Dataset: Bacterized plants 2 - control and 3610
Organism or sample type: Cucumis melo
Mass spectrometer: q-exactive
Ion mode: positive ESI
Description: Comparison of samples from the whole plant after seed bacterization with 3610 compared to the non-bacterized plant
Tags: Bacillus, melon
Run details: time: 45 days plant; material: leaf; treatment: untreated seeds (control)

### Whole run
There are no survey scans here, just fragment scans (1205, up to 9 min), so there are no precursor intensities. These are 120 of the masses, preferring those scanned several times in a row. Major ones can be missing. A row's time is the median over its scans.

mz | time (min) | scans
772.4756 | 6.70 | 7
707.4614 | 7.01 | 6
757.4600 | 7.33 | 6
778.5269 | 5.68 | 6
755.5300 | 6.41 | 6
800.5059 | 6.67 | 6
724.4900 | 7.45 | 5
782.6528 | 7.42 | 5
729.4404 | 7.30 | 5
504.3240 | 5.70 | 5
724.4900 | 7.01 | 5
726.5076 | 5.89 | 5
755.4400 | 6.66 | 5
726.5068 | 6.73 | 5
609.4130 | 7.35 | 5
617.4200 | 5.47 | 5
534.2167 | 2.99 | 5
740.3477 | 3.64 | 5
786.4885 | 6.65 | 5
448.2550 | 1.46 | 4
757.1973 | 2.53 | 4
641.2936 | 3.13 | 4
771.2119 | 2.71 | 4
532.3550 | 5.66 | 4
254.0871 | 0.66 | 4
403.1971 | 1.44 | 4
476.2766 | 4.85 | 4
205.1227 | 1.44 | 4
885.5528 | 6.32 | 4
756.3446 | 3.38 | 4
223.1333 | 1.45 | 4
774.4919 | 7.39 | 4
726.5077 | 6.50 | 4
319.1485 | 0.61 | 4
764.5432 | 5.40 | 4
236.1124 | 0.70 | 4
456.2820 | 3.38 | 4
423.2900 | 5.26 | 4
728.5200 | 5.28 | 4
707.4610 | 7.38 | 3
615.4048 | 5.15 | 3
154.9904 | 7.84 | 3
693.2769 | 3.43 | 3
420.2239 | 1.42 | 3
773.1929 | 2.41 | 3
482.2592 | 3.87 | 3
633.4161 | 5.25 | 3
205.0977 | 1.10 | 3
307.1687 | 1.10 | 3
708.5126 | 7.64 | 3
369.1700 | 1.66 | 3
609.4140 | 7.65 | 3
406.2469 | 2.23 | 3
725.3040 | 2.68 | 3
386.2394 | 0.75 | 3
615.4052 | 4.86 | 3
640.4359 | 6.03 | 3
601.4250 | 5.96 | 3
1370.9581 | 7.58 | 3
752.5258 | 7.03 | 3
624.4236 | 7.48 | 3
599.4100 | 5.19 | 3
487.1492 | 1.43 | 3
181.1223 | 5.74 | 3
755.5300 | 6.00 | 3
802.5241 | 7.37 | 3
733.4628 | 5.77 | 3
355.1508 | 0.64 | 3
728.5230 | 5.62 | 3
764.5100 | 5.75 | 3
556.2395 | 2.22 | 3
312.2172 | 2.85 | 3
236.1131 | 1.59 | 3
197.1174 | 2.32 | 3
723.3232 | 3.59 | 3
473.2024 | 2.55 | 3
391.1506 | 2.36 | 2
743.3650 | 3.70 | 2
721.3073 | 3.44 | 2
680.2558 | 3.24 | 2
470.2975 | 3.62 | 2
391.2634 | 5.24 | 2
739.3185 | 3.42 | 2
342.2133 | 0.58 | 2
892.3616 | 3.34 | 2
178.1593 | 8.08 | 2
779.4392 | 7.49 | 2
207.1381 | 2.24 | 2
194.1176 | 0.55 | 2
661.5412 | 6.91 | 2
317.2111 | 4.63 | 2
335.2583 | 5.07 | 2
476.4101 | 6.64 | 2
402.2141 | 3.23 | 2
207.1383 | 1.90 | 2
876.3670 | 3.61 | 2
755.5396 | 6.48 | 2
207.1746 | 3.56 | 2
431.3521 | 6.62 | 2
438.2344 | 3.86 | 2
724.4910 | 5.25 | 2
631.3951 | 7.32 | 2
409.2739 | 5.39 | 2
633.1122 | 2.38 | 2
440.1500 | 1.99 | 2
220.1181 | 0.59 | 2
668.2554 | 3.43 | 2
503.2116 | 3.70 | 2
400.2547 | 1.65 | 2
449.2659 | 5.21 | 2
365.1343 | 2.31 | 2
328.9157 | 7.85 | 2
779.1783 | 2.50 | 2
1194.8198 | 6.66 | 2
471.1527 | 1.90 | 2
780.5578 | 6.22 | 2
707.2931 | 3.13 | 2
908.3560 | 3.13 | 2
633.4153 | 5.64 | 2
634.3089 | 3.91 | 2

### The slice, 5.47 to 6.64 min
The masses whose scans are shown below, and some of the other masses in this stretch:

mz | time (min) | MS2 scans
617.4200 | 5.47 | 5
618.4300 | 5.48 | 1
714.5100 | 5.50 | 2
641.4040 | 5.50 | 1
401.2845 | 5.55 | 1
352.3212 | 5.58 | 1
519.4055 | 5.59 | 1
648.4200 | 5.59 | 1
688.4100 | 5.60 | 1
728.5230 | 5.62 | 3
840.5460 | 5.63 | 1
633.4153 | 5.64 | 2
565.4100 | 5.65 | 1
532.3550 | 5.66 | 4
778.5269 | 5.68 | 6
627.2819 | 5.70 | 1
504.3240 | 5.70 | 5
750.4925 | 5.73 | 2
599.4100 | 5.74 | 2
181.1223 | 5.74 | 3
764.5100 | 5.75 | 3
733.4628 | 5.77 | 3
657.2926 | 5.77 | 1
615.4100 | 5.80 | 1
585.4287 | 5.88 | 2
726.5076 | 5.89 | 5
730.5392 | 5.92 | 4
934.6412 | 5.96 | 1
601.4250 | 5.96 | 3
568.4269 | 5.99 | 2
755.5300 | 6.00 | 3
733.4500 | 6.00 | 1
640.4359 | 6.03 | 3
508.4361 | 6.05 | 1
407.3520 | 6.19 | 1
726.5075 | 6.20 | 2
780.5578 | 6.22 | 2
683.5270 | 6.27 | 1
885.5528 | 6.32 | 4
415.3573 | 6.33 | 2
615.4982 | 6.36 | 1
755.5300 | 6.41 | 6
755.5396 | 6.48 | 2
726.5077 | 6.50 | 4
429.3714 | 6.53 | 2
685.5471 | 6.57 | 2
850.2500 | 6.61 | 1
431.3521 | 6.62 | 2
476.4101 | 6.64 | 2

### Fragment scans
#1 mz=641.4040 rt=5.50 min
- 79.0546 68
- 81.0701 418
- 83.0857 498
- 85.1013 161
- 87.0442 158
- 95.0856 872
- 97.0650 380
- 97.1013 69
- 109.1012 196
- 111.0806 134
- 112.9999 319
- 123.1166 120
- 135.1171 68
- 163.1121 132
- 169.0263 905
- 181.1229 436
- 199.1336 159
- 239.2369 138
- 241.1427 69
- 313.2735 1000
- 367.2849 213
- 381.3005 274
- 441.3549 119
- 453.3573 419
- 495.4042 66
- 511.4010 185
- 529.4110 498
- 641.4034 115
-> By mass alone: 163.1121 C11H15O+, 135.1171 C10H15+, 123.1166 C9H15+, 111.0806 C7H11O+, 109.1012 C8H13+, 97.1013 C7H13+, 97.0650 C6H9O+, 95.0856 C7H11+, 87.0442 C4H7O2+, 85.1013 C6H13+, 83.0857 C6H11+, 81.0701 C6H9+, 79.0546 C6H7+. Ranked ion formulas (unconfirmed): C36H58NaO8+, score 0.15. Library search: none.

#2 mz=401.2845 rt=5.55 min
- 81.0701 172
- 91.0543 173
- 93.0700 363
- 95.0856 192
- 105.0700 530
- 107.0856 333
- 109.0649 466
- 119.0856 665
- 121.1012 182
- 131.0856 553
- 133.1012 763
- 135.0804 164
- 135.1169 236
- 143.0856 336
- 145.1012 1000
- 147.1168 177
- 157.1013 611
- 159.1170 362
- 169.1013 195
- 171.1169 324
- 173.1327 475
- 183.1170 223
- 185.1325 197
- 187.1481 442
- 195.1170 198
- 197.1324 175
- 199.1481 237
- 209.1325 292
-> Ranked ion formulas (unconfirmed): C29H37O+, score 0.87. Under C29H37O+: peaks explained: 209.1325 C16H17+, 199.1481 C15H19+, 197.1324 C15H17+, 195.1170 C15H15+, 187.1481 C14H19+, 185.1325 C14H17+, 183.1170 C14H15+, 173.1327 C13H17+, 171.1169 C13H15+, 169.1013 C13H13+, 159.1170 C12H15+, 157.1013 C12H13+, 147.1168 C11H15+, 145.1012 C11H13+, 143.0856 C11H11+, 135.1169 C10H15+, 135.0804 C9H11O+, 133.1012 C10H13+, 131.0856 C10H11+, 121.1012 C9H13+, 119.0856 C9H11+, 109.0649 C7H9O+, 107.0856 C8H11+, 105.0700 C8H9+, 95.0856 C7H11+, 93.0700 C7H9+, 91.0543 C7H7+, 81.0701 C6H9+. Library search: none.

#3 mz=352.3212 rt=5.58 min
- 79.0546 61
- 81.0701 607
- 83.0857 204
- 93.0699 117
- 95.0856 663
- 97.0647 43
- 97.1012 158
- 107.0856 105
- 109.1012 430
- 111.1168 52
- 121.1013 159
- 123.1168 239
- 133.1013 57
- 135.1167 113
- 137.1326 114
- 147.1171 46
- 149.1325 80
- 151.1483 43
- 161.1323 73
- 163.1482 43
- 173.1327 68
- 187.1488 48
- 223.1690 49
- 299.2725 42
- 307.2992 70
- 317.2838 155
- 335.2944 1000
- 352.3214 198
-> Tentatively the lipid FA 22:3 (C22H38O2, [M+NH4]+).
Fragment ions: m/z 352.3214 precursor; m/z 335.2944 C22H39O2+ (NH3 lost); m/z 317.2838 C22H37O+ (H2O + NH3 lost); m/z 307.2992 C21H39O+ (CH3NO lost); m/z 299.2725 C22H35+ (2 H2O + NH3 lost); m/z 223.1690 C14H23O2+ (C8H19N lost); m/z 187.1488 C14H19+; m/z 173.1327 C13H17+; m/z 163.1482 C12H19+ (C10H23NO2 lost); m/z 161.1323 C12H17+; m/z 151.1483 C11H19+; m/z 149.1325 C11H17+; m/z 147.1171 C11H15+; m/z 137.1326 C10H17+; m/z 135.1167 C10H15+; m/z 133.1013 C10H13+; m/z 123.1168 C9H15+; m/z 121.1013 C9H13+; m/z 111.1168 C8H15+; m/z 109.1012 C8H13+; m/z 107.0856 C8H11+; m/z 97.1012 C7H13+; m/z 97.0647 C6H9O+; m/z 95.0856 C7H11+; m/z 93.0699 C7H9+; m/z 83.0857 C6H11+; m/z 81.0701 C6H9+; m/z 79.0546 C6H7+

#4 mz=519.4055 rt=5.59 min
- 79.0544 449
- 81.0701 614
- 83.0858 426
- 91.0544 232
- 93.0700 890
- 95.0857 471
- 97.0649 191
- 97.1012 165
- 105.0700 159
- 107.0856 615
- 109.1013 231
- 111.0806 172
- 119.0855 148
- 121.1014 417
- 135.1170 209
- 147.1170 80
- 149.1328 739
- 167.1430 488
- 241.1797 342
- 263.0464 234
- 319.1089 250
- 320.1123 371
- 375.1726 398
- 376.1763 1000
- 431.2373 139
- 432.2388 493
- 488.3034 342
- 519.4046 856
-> Ion formula probably C32H55O5+.
Fragment ions: m/z 519.4046 precursor; m/z 241.1797 C14H25O3+; m/z 167.1430 C11H19O+; m/z 149.1328 C11H17+; m/z 147.1170 C11H15+; m/z 135.1170 C10H15+; m/z 121.1014 C9H13+; m/z 119.0855 C9H11+; m/z 111.0806 C7H11O+; m/z 109.1013 C8H13+; m/z 107.0856 C8H11+; m/z 105.0700 C8H9+; m/z 97.1012 C7H13+; m/z 97.0649 C6H9O+; m/z 95.0857 C7H11+; m/z 93.0700 C7H9+; m/z 91.0544 C7H7+; m/z 83.0858 C6H11+; m/z 81.0701 C6H9+; m/z 79.0544 C6H7+

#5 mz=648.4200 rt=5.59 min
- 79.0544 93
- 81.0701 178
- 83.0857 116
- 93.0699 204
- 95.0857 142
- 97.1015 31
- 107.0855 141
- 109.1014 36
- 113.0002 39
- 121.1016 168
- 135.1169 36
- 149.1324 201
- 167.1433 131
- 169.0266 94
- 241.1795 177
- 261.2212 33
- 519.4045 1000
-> By mass alone: 167.1433 C11H19O+, 149.1324 C11H17+, 121.1016 C9H13+, 107.0855 C8H11+, 95.0857 C7H11+, 93.0699 C7H9+, 83.0857 C6H11+, 81.0701 C6H9+, 79.0544 C6H7+. No confident formula. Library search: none.

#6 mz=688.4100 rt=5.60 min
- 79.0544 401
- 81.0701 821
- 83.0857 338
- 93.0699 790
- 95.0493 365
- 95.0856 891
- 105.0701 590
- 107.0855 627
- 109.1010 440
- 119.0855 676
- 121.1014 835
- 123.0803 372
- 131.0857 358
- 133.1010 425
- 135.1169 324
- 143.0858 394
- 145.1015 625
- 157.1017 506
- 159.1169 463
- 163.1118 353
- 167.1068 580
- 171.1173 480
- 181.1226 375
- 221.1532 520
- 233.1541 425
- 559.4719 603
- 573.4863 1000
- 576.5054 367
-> By mass alone: 171.1173 C13H15+, 163.1118 C11H15O+, 159.1169 C12H15+, 157.1017 C12H13+, 145.1015 C11H13+, 143.0858 C11H11+, 135.1169 C10H15+, 133.1010 C10H13+, 131.0857 C10H11+, 121.1014 C9H13+, 119.0855 C9H11+, 109.1010 C8H13+, 107.0855 C8H11+, 105.0701 C8H9+, 95.0856 C7H11+, 95.0493 C6H7O+, 93.0699 C7H9+, 83.0857 C6H11+, 81.0701 C6H9+, 79.0544 C6H7+. No confident formula. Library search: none.

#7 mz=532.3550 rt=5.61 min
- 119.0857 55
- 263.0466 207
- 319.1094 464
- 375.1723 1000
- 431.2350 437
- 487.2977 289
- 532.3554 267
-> Losses from the precursor: C2H7N to 487.2977. Ranked ion formulas (unconfirmed): C31H51NO4P+, score 0.70. If right, neutral C31H50NO4P, [M+H]+. Under C31H51NO4P+: peaks explained: 487.2977 C29H44O4P+, 431.2350 C25H36O4P+, 375.1723 C21H28O4P+, 319.1094 C17H20O4P+, 263.0466 C13H12O4P+, 119.0857 C9H11+. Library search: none.

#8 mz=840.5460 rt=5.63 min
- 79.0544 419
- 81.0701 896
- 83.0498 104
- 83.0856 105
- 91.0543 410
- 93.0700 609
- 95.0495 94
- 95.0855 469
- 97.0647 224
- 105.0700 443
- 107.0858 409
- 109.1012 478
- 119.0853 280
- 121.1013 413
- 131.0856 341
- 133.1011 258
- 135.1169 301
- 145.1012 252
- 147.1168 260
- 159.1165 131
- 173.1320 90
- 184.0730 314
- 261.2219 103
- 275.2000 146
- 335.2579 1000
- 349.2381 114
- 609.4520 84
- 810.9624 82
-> By mass alone: 173.1320 C13H17+, 159.1165 C12H15+, 147.1168 C11H15+, 145.1012 C11H13+, 135.1169 C10H15+, 133.1011 C10H13+, 131.0856 C10H11+, 121.1013 C9H13+, 119.0853 C9H11+, 109.1012 C8H13+, 107.0858 C8H11+, 105.0700 C8H9+, 97.0647 C6H9O+, 95.0855 C7H11+, 95.0495 C6H7O+, 93.0700 C7H9+, 91.0543 C7H7+, 83.0856 C6H11+, 83.0498 C5H7O+, 81.0701 C6H9+, 79.0544 C6H7+. Possible markers: 91.0543 (benzyl or tropylium). No confident formula. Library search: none.

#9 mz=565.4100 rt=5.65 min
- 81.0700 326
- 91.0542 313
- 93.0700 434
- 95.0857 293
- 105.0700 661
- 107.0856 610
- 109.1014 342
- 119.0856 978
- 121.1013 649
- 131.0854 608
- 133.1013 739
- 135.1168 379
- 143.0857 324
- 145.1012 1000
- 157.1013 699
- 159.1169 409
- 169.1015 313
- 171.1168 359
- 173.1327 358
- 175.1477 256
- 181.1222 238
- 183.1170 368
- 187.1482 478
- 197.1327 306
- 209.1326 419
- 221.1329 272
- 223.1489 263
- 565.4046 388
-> Ion formula probably C33H57O7+.
Fragment ions: m/z 565.4046 precursor; m/z 223.1489 C17H19+; m/z 221.1329 C17H17+; m/z 209.1326 C16H17+; m/z 197.1327 C15H17+; m/z 187.1482 C14H19+; m/z 183.1170 C14H15+; m/z 181.1222 C11H17O2+; m/z 175.1477 C13H19+; m/z 173.1327 C13H17+; m/z 171.1168 C13H15+; m/z 169.1015 C13H13+; m/z 159.1169 C12H15+; m/z 157.1013 C12H13+; m/z 145.1012 C11H13+; m/z 143.0857 C11H11+; m/z 135.1168 C10H15+; m/z 133.1013 C10H13+; m/z 131.0854 C10H11+; m/z 121.1013 C9H13+; m/z 119.0856 C9H11+; m/z 109.1014 C8H13+; m/z 107.0856 C8H11+; m/z 105.0700 C8H9+; m/z 95.0857 C7H11+; m/z 93.0700 C7H9+; m/z 91.0542 C7H7+; m/z 81.0700 C6H9+

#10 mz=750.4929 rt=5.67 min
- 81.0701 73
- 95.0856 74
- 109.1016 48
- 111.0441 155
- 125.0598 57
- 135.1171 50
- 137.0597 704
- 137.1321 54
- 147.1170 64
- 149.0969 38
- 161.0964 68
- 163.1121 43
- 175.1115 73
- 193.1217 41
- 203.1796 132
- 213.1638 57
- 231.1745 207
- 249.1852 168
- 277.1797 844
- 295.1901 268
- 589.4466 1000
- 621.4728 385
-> By mass alone: 147.1170 C11H15+, 137.1321 C10H17+, 135.1171 C10H15+, 125.0598 C7H9O2+, 111.0441 C6H7O2+, 95.0856 C7H11+, 81.0701 C6H9+. Ranked ion formulas (unconfirmed): C38H73NO11P+, score 0.37; C45H68NO8+, score 0.09. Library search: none.

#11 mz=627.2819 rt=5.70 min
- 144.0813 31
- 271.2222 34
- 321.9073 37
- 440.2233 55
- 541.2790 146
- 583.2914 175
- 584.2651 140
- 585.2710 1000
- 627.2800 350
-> C35H39N4O7+; most likely C35H38N4O7 as [M+H]+. No structure assigned. A better scan would help confirm this.
Ranked candidates for C35H38N4O7 [M+H]+: CCC1c2cc3[nH]c4c(c3C)C(=O)C(O)(C(=O)OC)c4c3nc(cc4[nH]c(cc(n2)C1C)c(C(C)=O)c4C)C(C)C3CCC(=O)O: 0.31; not listed: 0.69
Fragment ions: m/z 627.2800 precursor; m/z 585.2710 C33H37N4O6+ (C2H2O lost); m/z 583.2914 C34H39N4O5+ (CO2 lost); m/z 440.2233 C29H30NO3+ (C6H9N3O4 lost)

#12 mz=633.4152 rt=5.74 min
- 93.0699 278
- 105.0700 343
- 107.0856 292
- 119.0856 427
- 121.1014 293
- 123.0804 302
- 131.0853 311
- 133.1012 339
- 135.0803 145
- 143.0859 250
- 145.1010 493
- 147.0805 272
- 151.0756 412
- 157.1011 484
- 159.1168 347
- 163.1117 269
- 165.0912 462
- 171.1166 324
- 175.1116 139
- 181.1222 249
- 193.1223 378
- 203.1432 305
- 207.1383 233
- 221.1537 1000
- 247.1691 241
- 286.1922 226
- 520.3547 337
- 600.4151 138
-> Ion formula probably C40H57O6+.
Fragment ions: m/z 520.3547 C34H48O4+•; m/z 286.1922 C19H26O2+•; m/z 247.1691 C16H23O2+; m/z 221.1537 C14H21O2+; m/z 207.1383 C13H19O2+; m/z 203.1432 C14H19O+; m/z 193.1223 C12H17O2+; m/z 181.1222 C11H17O2+; m/z 175.1116 C12H15O+; m/z 171.1166 C13H15+; m/z 165.0912 C10H13O2+; m/z 163.1117 C11H15O+; m/z 159.1168 C12H15+; m/z 157.1011 C12H13+; m/z 151.0756 C9H11O2+; m/z 147.0805 C10H11O+; m/z 145.1010 C11H13+; m/z 143.0859 C11H11+; m/z 135.0803 C9H11O+; m/z 133.1012 C10H13+; m/z 131.0853 C10H11+; m/z 123.0804 C8H11O+; m/z 121.1014 C9H13+; m/z 119.0856 C9H11+; m/z 107.0856 C8H11+; m/z 105.0700 C8H9+; m/z 93.0699 C7H9+

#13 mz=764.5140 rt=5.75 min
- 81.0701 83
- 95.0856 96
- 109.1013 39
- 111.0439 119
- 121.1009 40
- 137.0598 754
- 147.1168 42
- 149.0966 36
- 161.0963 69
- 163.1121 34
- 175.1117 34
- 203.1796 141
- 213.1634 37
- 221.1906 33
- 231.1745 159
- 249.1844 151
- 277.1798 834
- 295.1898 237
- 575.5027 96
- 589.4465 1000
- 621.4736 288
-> By mass alone: 95.0856 C7H11+, 81.0701 C6H9+. No confident formula. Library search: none.

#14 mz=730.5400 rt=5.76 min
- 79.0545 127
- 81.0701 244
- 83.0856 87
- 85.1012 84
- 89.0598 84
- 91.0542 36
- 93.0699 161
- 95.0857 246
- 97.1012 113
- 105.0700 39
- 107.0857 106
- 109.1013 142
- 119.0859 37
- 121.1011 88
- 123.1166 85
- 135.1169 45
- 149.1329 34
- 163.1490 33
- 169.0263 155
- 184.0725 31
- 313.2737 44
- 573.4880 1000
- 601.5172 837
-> Ion formula probably C40H77NO8P+.
Fragment ions: m/z 601.5172 C39H69O4+; m/z 573.4880 C37H65O4+; m/z 313.2737 C19H37O3+; m/z 169.0263 C4H10O5P+; m/z 135.1169 C10H15+; m/z 123.1166 C9H15+; m/z 121.1011 C9H13+; m/z 109.1013 C8H13+; m/z 107.0857 C8H11+; m/z 97.1012 C7H13+; m/z 95.0857 C7H11+; m/z 93.0699 C7H9+; m/z 85.1012 C6H13+; m/z 83.0856 C6H11+; m/z 81.0701 C6H9+; m/z 79.0545 C6H7+

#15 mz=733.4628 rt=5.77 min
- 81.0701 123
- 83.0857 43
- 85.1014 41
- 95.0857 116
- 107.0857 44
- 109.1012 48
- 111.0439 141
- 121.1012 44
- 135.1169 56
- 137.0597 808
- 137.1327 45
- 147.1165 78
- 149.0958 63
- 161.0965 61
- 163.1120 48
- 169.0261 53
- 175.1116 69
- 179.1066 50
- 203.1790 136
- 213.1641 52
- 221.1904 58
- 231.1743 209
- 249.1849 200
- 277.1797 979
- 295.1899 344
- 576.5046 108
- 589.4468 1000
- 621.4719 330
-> By mass alone: 147.1165 C11H15+, 135.1169 C10H15+, 111.0439 C6H7O2+, 95.0857 C7H11+, 81.0701 C6H9+. Ranked ion formulas (unconfirmed): C40H65N2O10+, score 0.22. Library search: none.

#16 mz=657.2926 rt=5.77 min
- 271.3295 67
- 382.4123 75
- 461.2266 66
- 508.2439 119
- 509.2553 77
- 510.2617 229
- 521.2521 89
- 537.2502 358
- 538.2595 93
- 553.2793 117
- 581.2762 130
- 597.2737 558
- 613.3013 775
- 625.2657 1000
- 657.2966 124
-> C36H41N4O8+; most likely C36H40N4O8 as [M+H]+. No structure assigned. A better scan would help confirm this.
Fragment ions: m/z 657.2966 precursor; m/z 625.2657 C35H37N4O7+ (CH4O lost); m/z 613.3013 C35H41N4O6+ (CO2 lost); m/z 597.2737 C34H37N4O6+ (C2H4O2 lost); m/z 581.2762 C34H37N4O5+ (C2H4O3 lost); m/z 538.2595 C34H36NO5+ (C2H5N3O3 lost); m/z 508.2439 C28H34N3O6+ (C8H7NO2 lost); m/z 461.2266 C24H33N2O7+ (C12H8N2O lost)

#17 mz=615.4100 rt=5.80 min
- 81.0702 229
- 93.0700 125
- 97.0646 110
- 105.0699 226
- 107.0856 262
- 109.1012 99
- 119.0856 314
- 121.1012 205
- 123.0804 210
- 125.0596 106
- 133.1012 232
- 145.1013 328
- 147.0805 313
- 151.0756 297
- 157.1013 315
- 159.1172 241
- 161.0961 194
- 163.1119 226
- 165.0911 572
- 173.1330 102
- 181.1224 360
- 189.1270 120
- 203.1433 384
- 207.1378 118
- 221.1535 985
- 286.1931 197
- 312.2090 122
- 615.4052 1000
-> Ranked ion formulas (unconfirmed): C33H59O10+, score 0.74. If right, neutral C33H58O10, [M+H]+. Under C33H59O10+: assigned ions: 221.1535 C14H21O2+, 207.1378 C13H19O2+, 203.1433 C14H19O+, 189.1270 C13H17O+, 181.1224 C11H17O2+, 173.1330 C13H17+, 165.0911 C10H13O2+, 163.1119 C11H15O+, 161.0961 C11H13O+, 159.1172 C12H15+, 157.1013 C12H13+, 151.0756 C9H11O2+, 147.0805 C10H11O+, 145.1013 C11H13+, 133.1012 C10H13+, 125.0596 C7H9O2+, 123.0804 C8H11O+, 121.1012 C9H13+, 119.0856 C9H11+, 109.1012 C8H13+, 107.0856 C8H11+, 105.0699 C8H9+, 97.0646 C6H9O+, 93.0700 C7H9+, 81.0702 C6H9+. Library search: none.

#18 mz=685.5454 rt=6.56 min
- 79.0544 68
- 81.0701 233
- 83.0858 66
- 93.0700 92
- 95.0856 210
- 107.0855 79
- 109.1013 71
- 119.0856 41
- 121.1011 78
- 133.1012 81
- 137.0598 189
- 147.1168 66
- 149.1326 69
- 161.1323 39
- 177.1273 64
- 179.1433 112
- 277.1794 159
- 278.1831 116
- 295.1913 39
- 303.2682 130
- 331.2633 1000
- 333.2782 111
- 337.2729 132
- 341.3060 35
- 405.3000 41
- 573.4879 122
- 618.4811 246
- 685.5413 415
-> By mass alone: 149.1326 C11H17+, 147.1168 C11H15+, 133.1012 C10H13+, 121.1011 C9H13+, 109.1013 C8H13+, 107.0855 C8H11+, 95.0856 C7H11+, 93.0700 C7H9+, 83.0858 C6H11+, 81.0701 C6H9+, 79.0544 C6H7+. No confident formula. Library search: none.

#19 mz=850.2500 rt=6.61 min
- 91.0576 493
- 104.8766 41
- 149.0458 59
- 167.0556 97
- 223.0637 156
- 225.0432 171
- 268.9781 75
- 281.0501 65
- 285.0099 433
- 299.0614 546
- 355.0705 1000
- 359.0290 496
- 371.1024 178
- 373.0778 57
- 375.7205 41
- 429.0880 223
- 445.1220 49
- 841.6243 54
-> Likely siloxane background ion.

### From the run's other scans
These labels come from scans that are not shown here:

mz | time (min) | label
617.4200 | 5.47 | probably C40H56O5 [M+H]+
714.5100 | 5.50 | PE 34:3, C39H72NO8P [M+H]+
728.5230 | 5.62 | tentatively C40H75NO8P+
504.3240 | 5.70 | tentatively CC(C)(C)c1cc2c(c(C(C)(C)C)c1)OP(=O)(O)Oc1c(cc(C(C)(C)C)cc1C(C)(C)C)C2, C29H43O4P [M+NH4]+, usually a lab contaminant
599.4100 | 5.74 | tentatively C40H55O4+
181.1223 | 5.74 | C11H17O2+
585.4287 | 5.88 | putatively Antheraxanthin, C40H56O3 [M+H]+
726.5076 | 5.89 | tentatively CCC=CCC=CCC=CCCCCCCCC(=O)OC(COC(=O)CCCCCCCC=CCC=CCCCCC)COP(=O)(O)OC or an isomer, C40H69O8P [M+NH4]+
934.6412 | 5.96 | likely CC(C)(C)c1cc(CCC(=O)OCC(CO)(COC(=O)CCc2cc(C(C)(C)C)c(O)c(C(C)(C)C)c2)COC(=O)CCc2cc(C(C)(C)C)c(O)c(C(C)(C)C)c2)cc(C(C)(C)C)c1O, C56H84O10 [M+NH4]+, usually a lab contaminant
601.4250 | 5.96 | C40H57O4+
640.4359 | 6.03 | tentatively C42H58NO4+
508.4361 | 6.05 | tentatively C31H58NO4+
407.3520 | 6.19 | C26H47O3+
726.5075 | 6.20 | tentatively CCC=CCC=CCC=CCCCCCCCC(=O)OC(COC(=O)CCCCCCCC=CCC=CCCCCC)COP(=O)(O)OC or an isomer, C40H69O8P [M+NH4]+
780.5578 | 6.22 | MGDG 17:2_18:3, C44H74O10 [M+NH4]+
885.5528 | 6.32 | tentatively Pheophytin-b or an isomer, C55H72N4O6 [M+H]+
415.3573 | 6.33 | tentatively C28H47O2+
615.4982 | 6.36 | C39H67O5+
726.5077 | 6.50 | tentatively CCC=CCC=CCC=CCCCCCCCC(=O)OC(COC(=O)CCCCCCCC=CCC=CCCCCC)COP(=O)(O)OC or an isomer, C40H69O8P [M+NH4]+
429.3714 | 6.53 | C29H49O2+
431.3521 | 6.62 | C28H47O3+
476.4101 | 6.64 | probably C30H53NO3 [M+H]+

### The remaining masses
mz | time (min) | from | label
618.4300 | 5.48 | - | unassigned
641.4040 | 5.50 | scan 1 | unassigned
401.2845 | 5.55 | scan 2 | unassigned
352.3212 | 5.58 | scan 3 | tentatively FA 22:3, C22H38O2 [M+NH4]+
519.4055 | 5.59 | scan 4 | tentatively C32H55O5+
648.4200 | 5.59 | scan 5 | unassigned
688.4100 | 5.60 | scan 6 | unassigned
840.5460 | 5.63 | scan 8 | unassigned
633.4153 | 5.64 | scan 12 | tentatively C40H57O6+
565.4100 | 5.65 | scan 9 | tentatively C33H57O7+
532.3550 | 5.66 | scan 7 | unassigned
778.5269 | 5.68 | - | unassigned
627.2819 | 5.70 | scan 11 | probably C35H38N4O7 [M+H]+
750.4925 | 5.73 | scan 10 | unassigned
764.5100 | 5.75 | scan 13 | unassigned
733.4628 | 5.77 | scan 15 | unassigned
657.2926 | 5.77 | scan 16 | probably C36H40N4O8 [M+H]+
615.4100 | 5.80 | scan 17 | unassigned
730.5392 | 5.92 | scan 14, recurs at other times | tentatively C40H77NO8P+ (perhaps background, or a peak's tail)
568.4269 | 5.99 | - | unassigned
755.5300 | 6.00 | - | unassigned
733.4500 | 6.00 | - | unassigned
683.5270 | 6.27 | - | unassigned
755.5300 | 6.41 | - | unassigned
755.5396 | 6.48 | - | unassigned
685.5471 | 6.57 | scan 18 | unassigned
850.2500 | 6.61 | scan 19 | probably a siloxane background ion